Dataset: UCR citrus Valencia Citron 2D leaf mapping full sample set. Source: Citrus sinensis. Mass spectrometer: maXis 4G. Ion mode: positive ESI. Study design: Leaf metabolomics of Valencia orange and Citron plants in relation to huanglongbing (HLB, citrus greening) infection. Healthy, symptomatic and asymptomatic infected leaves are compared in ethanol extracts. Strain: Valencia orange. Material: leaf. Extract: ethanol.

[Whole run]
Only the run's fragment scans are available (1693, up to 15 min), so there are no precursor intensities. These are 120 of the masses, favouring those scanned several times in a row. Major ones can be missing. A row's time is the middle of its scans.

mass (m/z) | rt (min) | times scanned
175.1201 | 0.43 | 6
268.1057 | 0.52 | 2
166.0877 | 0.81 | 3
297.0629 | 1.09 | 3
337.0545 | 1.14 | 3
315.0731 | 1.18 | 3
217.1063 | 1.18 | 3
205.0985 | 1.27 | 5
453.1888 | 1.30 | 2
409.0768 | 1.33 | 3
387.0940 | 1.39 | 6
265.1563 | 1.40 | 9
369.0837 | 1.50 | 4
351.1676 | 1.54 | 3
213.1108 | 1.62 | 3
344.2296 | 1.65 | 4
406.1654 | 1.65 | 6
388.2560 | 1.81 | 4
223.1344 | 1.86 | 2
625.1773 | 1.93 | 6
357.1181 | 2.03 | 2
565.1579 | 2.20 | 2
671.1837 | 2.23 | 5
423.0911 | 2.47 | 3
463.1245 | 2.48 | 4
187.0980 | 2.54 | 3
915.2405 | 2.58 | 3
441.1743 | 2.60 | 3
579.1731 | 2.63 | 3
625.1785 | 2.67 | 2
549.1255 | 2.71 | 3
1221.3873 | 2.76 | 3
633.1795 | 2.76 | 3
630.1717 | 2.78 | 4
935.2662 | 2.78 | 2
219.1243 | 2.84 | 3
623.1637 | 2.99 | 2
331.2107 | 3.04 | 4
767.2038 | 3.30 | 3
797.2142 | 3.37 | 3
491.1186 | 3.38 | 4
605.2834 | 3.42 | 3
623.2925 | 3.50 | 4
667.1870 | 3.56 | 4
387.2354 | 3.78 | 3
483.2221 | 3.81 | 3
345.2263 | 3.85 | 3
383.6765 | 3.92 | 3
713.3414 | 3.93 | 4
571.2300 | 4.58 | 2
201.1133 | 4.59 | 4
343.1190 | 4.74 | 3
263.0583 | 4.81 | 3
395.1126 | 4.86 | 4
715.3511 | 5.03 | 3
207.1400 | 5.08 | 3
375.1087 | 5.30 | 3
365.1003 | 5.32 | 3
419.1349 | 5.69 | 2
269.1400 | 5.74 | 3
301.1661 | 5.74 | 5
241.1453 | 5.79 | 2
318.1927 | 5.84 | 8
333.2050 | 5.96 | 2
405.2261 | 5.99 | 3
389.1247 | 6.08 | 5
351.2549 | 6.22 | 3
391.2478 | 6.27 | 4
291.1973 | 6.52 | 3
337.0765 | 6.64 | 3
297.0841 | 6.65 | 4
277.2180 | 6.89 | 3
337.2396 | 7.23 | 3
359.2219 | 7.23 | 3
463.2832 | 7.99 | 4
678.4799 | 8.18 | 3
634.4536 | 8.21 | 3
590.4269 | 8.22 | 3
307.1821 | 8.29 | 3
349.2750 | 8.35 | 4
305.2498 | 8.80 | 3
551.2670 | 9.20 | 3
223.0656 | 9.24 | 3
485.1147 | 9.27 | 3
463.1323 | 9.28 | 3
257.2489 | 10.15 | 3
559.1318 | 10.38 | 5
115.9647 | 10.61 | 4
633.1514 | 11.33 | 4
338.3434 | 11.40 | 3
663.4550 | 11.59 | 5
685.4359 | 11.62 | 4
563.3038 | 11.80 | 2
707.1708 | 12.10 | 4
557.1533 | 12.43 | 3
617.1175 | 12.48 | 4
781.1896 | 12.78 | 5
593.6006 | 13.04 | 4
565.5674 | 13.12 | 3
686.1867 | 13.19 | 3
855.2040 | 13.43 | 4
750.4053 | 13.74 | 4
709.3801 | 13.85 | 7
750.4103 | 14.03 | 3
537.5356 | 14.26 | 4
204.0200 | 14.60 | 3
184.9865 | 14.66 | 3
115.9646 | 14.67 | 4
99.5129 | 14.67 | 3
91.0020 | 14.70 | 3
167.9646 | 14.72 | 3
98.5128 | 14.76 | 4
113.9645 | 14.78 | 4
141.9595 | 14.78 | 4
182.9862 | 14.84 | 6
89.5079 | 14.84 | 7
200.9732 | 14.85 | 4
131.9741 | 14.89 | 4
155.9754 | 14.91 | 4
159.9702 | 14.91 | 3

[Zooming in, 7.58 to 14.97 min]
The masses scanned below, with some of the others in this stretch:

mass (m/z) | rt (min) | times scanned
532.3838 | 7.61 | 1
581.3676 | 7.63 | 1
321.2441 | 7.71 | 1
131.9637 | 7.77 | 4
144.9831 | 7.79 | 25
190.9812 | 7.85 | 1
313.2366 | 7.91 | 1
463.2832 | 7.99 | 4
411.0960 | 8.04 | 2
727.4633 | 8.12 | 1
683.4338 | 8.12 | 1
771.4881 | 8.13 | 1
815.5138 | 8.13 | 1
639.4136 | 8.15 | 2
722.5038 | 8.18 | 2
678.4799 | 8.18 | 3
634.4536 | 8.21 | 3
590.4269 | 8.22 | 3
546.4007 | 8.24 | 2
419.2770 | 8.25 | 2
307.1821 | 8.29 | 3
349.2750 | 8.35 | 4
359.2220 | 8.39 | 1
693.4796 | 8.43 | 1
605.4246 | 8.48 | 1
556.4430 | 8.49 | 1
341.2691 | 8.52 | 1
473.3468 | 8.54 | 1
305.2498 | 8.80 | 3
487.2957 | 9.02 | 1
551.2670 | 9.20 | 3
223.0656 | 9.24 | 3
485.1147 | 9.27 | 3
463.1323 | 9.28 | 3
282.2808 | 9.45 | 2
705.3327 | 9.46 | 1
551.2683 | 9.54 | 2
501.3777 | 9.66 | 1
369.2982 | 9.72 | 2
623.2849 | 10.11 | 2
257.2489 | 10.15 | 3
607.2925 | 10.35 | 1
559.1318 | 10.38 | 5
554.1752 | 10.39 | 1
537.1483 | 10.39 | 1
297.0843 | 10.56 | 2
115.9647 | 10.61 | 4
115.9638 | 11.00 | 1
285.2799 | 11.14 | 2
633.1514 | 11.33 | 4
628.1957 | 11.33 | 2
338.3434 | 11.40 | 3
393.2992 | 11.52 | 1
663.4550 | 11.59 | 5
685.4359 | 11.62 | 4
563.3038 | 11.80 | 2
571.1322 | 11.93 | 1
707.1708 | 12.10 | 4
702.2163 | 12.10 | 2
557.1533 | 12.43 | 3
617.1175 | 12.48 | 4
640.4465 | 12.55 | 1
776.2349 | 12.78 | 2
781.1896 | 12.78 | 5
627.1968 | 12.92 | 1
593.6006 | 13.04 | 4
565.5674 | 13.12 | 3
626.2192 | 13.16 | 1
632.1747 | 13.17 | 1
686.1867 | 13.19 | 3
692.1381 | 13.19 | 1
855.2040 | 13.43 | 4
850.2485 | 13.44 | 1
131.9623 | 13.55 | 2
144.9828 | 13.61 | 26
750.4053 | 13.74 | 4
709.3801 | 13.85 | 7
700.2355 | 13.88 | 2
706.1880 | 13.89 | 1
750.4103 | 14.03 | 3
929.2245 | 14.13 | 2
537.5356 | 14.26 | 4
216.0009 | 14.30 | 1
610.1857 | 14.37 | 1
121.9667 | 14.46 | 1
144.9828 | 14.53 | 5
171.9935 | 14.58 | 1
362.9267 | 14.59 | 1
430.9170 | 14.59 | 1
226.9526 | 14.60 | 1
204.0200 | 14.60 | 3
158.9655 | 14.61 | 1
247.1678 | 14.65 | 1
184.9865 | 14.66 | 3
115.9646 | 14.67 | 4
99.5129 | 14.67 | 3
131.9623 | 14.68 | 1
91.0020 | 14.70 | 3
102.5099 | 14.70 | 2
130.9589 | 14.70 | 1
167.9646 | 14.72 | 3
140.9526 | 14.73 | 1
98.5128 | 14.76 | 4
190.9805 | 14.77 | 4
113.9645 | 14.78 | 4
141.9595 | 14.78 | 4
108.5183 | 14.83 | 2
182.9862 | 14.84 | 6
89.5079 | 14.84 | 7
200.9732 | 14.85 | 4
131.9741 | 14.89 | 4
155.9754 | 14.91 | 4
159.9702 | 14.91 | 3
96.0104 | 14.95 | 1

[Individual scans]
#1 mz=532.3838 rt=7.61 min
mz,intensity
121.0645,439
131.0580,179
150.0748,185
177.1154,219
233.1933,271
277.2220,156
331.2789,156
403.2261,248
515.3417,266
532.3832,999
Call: Tentative composition C28H54NO8+. This scan alone may not settle the call.

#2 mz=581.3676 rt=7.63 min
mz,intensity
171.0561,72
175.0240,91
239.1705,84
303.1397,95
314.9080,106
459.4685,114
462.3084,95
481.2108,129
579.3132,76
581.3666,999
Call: Tentative composition C30H54NaO9+. Another ion of the same compound would help confirm this.

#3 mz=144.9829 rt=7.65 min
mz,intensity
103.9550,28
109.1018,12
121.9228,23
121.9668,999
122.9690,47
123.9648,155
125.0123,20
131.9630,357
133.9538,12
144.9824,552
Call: Reads as inorganic or metal-containing ion. (p = 0.80)

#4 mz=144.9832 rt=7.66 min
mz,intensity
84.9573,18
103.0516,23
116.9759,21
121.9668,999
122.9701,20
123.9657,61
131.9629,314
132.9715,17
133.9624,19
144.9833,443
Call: Reads as inorganic or metal-containing ion. (p = 0.80)

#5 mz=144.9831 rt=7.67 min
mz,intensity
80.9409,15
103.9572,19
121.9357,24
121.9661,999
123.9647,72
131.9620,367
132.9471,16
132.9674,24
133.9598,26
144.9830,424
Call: Reads as inorganic or metal-containing ion. (p = 0.80)

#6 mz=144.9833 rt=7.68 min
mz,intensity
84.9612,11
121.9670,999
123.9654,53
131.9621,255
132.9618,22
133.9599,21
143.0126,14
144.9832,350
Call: Reads as inorganic or metal-containing ion. (p = 0.80)

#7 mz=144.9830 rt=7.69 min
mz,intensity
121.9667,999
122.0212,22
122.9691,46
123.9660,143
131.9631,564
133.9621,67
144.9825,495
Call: Reads as inorganic or metal-containing ion. (p = 0.80)

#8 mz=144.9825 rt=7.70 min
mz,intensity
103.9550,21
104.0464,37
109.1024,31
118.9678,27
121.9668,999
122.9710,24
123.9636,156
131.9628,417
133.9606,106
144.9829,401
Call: Reads as inorganic or metal-containing ion. (p = 0.80)

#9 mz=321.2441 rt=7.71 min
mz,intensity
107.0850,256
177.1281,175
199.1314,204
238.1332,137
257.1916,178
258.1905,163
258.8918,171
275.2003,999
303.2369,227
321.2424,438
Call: Composition C20H33O3+; not identified further.

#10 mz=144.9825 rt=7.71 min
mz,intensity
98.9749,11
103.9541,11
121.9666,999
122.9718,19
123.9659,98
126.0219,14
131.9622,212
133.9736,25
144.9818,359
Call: Reads as inorganic or metal-containing ion. (p = 0.80)

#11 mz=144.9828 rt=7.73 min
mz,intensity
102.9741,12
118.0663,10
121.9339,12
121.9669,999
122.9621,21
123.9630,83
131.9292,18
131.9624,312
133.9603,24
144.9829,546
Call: Reads as inorganic or metal-containing ion. (p = 0.80)

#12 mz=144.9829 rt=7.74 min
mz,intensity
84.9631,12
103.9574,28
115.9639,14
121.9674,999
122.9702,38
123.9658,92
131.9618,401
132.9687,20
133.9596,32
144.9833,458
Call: Reads as inorganic or metal-containing ion. (p = 0.80)

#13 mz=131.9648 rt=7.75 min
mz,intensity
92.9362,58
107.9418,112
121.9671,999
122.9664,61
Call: Reads as inorganic or metal-containing ion. (p = 0.80)

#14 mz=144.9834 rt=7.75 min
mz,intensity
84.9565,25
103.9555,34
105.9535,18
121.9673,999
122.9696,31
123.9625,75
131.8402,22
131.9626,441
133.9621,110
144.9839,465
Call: Reads as inorganic or metal-containing ion. (p = 0.80)

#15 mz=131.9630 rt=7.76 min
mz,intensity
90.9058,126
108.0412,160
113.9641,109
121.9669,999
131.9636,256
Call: Reads as inorganic or metal-containing ion. This scan alone may not settle the call. (p = 0.76)

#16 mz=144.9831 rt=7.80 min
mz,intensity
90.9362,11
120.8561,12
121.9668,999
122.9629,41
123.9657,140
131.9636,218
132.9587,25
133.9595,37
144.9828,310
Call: Reads as inorganic or metal-containing ion. (p = 0.80)

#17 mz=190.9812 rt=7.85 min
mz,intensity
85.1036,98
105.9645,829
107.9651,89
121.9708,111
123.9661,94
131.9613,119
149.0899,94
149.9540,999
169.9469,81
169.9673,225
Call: Reads as inorganic or metal-containing ion. (p = 0.80)

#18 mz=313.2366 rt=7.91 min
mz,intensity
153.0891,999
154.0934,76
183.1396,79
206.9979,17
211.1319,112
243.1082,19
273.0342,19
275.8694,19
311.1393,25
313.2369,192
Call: [M+Na]+ of C16H34O4; best candidate, uncertain: Luperox 101, CC(C)(C)OOC(C)(C)CCC(C)(C)OOC(C)(C)C. Another ion of the same compound would help confirm this. (p = 0.59).
Assigned peaks: 313.2369 = C16H34NaO4+ precursor | 153.0891 = C7H14NaO2+ loss of C9H20O2

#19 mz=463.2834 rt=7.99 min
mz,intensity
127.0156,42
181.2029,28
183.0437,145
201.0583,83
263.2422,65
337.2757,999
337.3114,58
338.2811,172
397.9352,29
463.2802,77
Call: Tentative composition C23H44O7P+. This scan alone may not settle the call.

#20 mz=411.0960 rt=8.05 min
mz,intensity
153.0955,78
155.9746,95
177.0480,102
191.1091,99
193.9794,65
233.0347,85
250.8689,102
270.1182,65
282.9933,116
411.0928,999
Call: Tentative composition C22H16N2NaO5+. This scan alone may not settle the call.

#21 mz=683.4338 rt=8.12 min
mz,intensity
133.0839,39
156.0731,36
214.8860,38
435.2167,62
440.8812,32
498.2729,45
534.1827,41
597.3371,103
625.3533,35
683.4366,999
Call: Tentative composition C35H64NaO11+. Another ion of the same compound would help confirm this.

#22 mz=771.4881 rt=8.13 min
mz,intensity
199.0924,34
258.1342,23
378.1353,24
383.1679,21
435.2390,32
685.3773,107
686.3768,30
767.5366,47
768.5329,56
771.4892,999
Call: Tentative composition C39H72NaO13+. Another ion of the same compound would help confirm this.

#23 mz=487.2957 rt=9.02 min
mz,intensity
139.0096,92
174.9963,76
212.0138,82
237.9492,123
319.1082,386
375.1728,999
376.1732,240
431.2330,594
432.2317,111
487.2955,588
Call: Likely formula C29H43O4P ([M+H]+, ion C29H44O4P+). This scan alone may not settle the call. (p = 0.79).
Candidates for C29H43O4P [M+H]+, with the chance of each: CC(C)(C)c1cc2c(c(C(C)(C)C)c1)OP(=O)(O)Oc1c(cc(C(C)(C)C)cc1C(C)(C)C)C2 (0.31) | none of these (0.69)
Assigned peaks: 487.2955 = C29H44O4P+ precursor | 431.2330 = C25H36O4P+ loss of C4H8 | 375.1728 = C21H28O4P+ loss of C8H16 | 319.1082 = C17H20O4P+ loss of C12H24

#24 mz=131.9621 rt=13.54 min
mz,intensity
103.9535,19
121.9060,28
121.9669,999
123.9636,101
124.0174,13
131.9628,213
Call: Reads as inorganic or metal-containing ion. This scan alone may not settle the call. (p = 0.74)

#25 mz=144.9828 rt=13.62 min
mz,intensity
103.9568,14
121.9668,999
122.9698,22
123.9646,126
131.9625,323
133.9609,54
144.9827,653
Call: Reads as inorganic or metal-containing ion. (p = 0.80)

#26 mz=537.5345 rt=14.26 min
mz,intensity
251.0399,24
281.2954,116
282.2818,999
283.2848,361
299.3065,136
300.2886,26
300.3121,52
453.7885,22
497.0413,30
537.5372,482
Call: Composition C34H69N2O2+; not identified further. This scan alone may not settle the call.

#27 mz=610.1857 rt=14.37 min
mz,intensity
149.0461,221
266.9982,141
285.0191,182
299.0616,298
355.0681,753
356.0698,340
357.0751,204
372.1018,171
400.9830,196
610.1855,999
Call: Reads as siloxane background ion. This scan alone may not settle the call. (p = 0.93)

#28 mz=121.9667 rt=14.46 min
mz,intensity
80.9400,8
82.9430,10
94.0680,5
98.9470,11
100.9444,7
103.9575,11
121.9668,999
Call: Reads as inorganic or metal-containing ion. (p = 0.65)

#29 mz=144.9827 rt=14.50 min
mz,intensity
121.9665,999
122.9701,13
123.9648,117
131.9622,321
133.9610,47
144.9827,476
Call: Reads as inorganic or metal-containing ion. (p = 0.80)

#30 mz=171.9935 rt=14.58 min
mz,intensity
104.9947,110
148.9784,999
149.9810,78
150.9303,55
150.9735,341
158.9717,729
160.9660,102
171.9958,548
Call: Reads as inorganic or metal-containing ion. (p = 0.80)

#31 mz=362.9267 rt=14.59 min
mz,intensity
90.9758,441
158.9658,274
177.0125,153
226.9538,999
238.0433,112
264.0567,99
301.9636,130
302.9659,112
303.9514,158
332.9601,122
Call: Reads as salt cluster ion. (p = 0.80)

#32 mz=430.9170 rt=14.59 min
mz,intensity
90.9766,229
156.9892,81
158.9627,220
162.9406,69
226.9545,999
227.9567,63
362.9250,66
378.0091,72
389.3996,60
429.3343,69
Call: Reads as salt cluster ion. (p = 0.80)

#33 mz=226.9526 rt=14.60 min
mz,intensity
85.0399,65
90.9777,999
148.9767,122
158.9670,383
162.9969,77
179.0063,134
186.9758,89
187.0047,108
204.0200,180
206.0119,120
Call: Reads as salt cluster ion. This scan alone may not settle the call. (p = 0.95)

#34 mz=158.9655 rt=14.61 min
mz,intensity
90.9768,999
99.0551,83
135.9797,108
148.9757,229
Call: Reads as salt cluster ion. (p = 0.65)

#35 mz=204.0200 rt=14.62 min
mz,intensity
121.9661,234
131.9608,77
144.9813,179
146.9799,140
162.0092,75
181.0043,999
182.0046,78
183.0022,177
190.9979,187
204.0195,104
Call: Reads as iron adduct ion (FeC5H12N2O3+). (p = 0.84)

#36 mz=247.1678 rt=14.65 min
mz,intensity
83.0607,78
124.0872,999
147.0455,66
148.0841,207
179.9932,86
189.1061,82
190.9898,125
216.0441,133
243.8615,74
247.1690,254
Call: Tentative composition C12H19N6+. (p = 0.70).
Assigned peaks: 124.0872 = C6H10N3+ loss of C6H9N3 | 83.0607 = C4H7N2+ loss of C8H12N4

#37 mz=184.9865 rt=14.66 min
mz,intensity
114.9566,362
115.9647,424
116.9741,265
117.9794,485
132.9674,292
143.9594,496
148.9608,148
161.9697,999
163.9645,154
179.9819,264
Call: Reads as inorganic or metal-containing ion. (p = 0.80)

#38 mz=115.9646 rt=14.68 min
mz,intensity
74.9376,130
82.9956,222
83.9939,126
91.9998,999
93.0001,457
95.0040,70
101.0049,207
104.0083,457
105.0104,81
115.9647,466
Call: Reads as inorganic or metal-containing ion. This scan alone may not settle the call. (p = 0.77)

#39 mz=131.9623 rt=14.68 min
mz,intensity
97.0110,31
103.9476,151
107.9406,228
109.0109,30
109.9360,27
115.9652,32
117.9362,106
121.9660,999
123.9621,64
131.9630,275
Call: Reads as inorganic or metal-containing ion. This scan alone may not settle the call. (p = 0.78)

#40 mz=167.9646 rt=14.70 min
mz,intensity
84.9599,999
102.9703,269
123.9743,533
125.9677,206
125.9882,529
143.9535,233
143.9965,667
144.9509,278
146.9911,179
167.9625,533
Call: Reads as inorganic or metal-containing ion. (p = 0.65)

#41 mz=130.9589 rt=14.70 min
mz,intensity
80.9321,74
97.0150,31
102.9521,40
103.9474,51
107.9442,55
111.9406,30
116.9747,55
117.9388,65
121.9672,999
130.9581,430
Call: Reads as inorganic or metal-containing ion. (p = 0.80)

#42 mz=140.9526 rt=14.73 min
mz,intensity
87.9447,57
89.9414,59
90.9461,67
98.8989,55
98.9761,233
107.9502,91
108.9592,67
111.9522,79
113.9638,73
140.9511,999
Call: Reads as inorganic or metal-containing ion. (p = 0.65)

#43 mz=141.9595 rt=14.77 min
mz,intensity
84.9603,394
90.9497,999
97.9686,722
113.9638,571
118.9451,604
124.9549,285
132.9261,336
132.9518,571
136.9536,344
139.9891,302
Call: Reads as inorganic or metal-containing ion. (p = 0.65)

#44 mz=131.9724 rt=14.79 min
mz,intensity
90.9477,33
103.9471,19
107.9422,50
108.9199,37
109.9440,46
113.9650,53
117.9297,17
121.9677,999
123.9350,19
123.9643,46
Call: Reads as inorganic or metal-containing ion. (p = 0.80)

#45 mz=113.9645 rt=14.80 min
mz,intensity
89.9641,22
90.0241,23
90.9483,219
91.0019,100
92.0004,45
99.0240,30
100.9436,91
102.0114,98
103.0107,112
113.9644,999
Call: Reads as iron adduct ion (FeC2H4NO+). This scan alone may not settle the call. (p = 0.88)

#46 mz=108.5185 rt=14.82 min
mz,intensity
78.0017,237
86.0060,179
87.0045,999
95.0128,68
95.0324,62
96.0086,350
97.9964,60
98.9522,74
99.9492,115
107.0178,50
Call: No confident formula. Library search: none.

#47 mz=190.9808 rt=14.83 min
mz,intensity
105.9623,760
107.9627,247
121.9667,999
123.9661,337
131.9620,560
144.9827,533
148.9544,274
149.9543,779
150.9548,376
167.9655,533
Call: Reads as inorganic or metal-containing ion. (p = 0.80)

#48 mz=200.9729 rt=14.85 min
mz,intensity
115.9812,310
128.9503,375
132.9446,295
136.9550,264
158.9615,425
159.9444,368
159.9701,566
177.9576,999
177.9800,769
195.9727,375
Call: Reads as inorganic or metal-containing ion. (p = 0.80)

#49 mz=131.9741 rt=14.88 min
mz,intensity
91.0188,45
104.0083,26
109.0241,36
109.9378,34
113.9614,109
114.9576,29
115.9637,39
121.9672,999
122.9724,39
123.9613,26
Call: Reads as inorganic or metal-containing ion. (p = 0.80)

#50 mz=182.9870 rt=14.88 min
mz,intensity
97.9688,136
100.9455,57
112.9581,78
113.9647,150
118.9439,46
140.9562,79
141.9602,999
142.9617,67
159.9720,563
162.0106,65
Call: Reads as inorganic or metal-containing ion. (p = 0.80)

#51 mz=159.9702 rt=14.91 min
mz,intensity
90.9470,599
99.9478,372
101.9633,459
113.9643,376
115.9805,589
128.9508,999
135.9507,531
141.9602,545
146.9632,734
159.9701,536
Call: Reads as inorganic or metal-containing ion. (p = 0.65)

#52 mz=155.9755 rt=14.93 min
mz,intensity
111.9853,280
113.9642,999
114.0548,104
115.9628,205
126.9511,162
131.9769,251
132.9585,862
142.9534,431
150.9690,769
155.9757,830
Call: Reads as inorganic or metal-containing ion. (p = 0.80)

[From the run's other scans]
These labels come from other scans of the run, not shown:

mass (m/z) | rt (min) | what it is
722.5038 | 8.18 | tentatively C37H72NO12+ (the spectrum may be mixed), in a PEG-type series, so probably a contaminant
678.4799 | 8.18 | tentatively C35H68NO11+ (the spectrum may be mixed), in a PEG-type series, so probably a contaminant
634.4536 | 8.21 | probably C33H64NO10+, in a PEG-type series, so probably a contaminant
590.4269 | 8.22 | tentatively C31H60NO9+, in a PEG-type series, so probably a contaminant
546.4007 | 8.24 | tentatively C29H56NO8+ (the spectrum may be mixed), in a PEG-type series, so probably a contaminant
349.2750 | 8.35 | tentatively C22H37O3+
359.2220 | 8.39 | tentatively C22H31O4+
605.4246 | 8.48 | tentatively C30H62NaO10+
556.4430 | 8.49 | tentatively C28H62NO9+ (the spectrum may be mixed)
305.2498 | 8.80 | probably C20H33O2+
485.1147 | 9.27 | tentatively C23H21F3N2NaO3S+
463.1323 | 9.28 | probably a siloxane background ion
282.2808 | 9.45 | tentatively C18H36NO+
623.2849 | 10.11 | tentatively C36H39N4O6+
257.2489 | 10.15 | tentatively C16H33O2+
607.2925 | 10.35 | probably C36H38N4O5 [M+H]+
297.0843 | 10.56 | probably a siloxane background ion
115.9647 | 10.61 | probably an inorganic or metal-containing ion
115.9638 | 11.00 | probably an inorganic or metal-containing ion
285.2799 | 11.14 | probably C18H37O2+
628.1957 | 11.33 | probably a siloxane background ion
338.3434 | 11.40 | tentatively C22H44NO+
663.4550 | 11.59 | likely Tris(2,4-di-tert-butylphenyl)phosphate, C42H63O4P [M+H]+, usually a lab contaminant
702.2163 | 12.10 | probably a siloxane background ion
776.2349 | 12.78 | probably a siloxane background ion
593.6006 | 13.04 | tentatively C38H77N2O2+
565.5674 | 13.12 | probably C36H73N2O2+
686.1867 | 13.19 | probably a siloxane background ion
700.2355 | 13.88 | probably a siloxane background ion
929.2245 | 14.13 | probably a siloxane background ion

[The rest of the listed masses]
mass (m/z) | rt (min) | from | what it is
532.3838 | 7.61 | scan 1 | tentatively C28H54NO8+
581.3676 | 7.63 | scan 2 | tentatively C30H54NaO9+
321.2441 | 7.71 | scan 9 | probably C20H33O3+
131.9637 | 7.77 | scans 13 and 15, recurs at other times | probably an inorganic or metal-containing ion (perhaps background, or a peak's tail)
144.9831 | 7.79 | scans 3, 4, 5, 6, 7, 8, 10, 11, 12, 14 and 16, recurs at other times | probably an inorganic or metal-containing ion (perhaps background, or a peak's tail)
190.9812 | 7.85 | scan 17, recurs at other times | probably an inorganic or metal-containing ion (perhaps background, or a peak's tail)
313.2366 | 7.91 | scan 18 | tentatively Luperox 101, C16H34O4 [M+Na]+, usually a lab contaminant
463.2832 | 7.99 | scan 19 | tentatively C23H44O7P+
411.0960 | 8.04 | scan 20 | tentatively C22H16N2NaO5+
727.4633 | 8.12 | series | probably an ethoxylated polymer, one of a series 44.026 Da apart in neutral mass
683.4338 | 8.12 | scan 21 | tentatively C35H64NaO11+, in a PEG-type series, so probably a contaminant
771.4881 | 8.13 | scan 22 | tentatively C39H72NaO13+, in a PEG-type series, so probably a contaminant
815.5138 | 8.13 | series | probably an ethoxylated polymer, one of a series 44.026 Da apart in neutral mass
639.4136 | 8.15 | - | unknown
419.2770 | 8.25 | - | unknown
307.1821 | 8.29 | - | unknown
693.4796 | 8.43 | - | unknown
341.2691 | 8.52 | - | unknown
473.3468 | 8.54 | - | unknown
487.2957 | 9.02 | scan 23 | probably C29H43O4P [M+H]+
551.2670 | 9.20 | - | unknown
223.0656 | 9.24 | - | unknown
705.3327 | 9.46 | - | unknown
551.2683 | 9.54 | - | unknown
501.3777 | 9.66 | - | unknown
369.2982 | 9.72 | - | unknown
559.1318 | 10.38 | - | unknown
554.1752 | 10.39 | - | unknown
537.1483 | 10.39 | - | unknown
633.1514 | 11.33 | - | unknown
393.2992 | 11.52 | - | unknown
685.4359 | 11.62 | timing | probably [M+Na]+ of the molecule that gives 663.4550 (likely Tris(2,4-di-tert-butylphenyl)phosphate), usually a lab contaminant
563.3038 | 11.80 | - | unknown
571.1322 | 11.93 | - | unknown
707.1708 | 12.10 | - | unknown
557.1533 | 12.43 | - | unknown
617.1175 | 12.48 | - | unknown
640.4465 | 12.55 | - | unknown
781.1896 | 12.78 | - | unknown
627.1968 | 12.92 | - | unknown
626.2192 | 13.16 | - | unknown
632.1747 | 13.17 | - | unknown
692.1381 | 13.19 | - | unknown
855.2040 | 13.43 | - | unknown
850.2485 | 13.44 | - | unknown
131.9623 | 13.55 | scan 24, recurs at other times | probably an inorganic or metal-containing ion (perhaps background, or a peak's tail)
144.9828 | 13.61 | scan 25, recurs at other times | probably an inorganic or metal-containing ion (perhaps background, or a peak's tail)
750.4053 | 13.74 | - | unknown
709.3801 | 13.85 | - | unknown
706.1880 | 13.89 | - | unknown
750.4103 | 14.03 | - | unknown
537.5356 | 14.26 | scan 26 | probably C34H69N2O2+
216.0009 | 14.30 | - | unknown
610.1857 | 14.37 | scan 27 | probably a siloxane background ion
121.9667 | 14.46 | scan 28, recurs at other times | probably an inorganic or metal-containing ion (perhaps background, or a peak's tail)
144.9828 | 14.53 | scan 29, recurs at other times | probably an inorganic or metal-containing ion (perhaps background, or a peak's tail)
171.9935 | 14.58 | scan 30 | probably an inorganic or metal-containing ion
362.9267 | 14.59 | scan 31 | probably a salt cluster ion
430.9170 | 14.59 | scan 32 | probably a salt cluster ion
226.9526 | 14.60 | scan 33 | probably a salt cluster ion
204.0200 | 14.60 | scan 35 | probably an iron adduct ion
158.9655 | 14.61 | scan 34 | probably a salt cluster ion
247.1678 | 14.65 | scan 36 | tentatively C12H19N6+
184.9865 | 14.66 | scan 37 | probably an inorganic or metal-containing ion
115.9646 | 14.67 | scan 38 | probably an inorganic or metal-containing ion
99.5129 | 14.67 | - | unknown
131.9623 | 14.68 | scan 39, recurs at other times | probably an inorganic or metal-containing ion (perhaps background, or a peak's tail)
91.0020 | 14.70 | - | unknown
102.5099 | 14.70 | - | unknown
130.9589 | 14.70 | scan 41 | probably an inorganic or metal-containing ion
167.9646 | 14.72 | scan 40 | probably an inorganic or metal-containing ion
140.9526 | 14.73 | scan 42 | probably an inorganic or metal-containing ion
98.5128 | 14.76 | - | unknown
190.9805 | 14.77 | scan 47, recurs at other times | probably an inorganic or metal-containing ion (perhaps background, or a peak's tail)
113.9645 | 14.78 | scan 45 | probably an iron adduct ion
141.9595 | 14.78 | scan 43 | probably an inorganic or metal-containing ion
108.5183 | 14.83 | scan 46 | unknown
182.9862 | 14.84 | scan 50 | probably an inorganic or metal-containing ion
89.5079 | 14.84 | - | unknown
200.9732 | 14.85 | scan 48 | probably an inorganic or metal-containing ion
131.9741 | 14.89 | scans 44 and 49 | probably an inorganic or metal-containing ion
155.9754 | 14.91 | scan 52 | probably an inorganic or metal-containing ion
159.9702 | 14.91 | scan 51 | probably an inorganic or metal-containing ion
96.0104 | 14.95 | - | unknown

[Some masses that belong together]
- At 11.59 min, 2 masses probably come from one molecule, likely Tris(2,4-di-tert-butylphenyl)phosphate (C42H63O4P), usually a lab contaminant: 663.4550 [M+H]+ and 685.4359 [M+Na]+.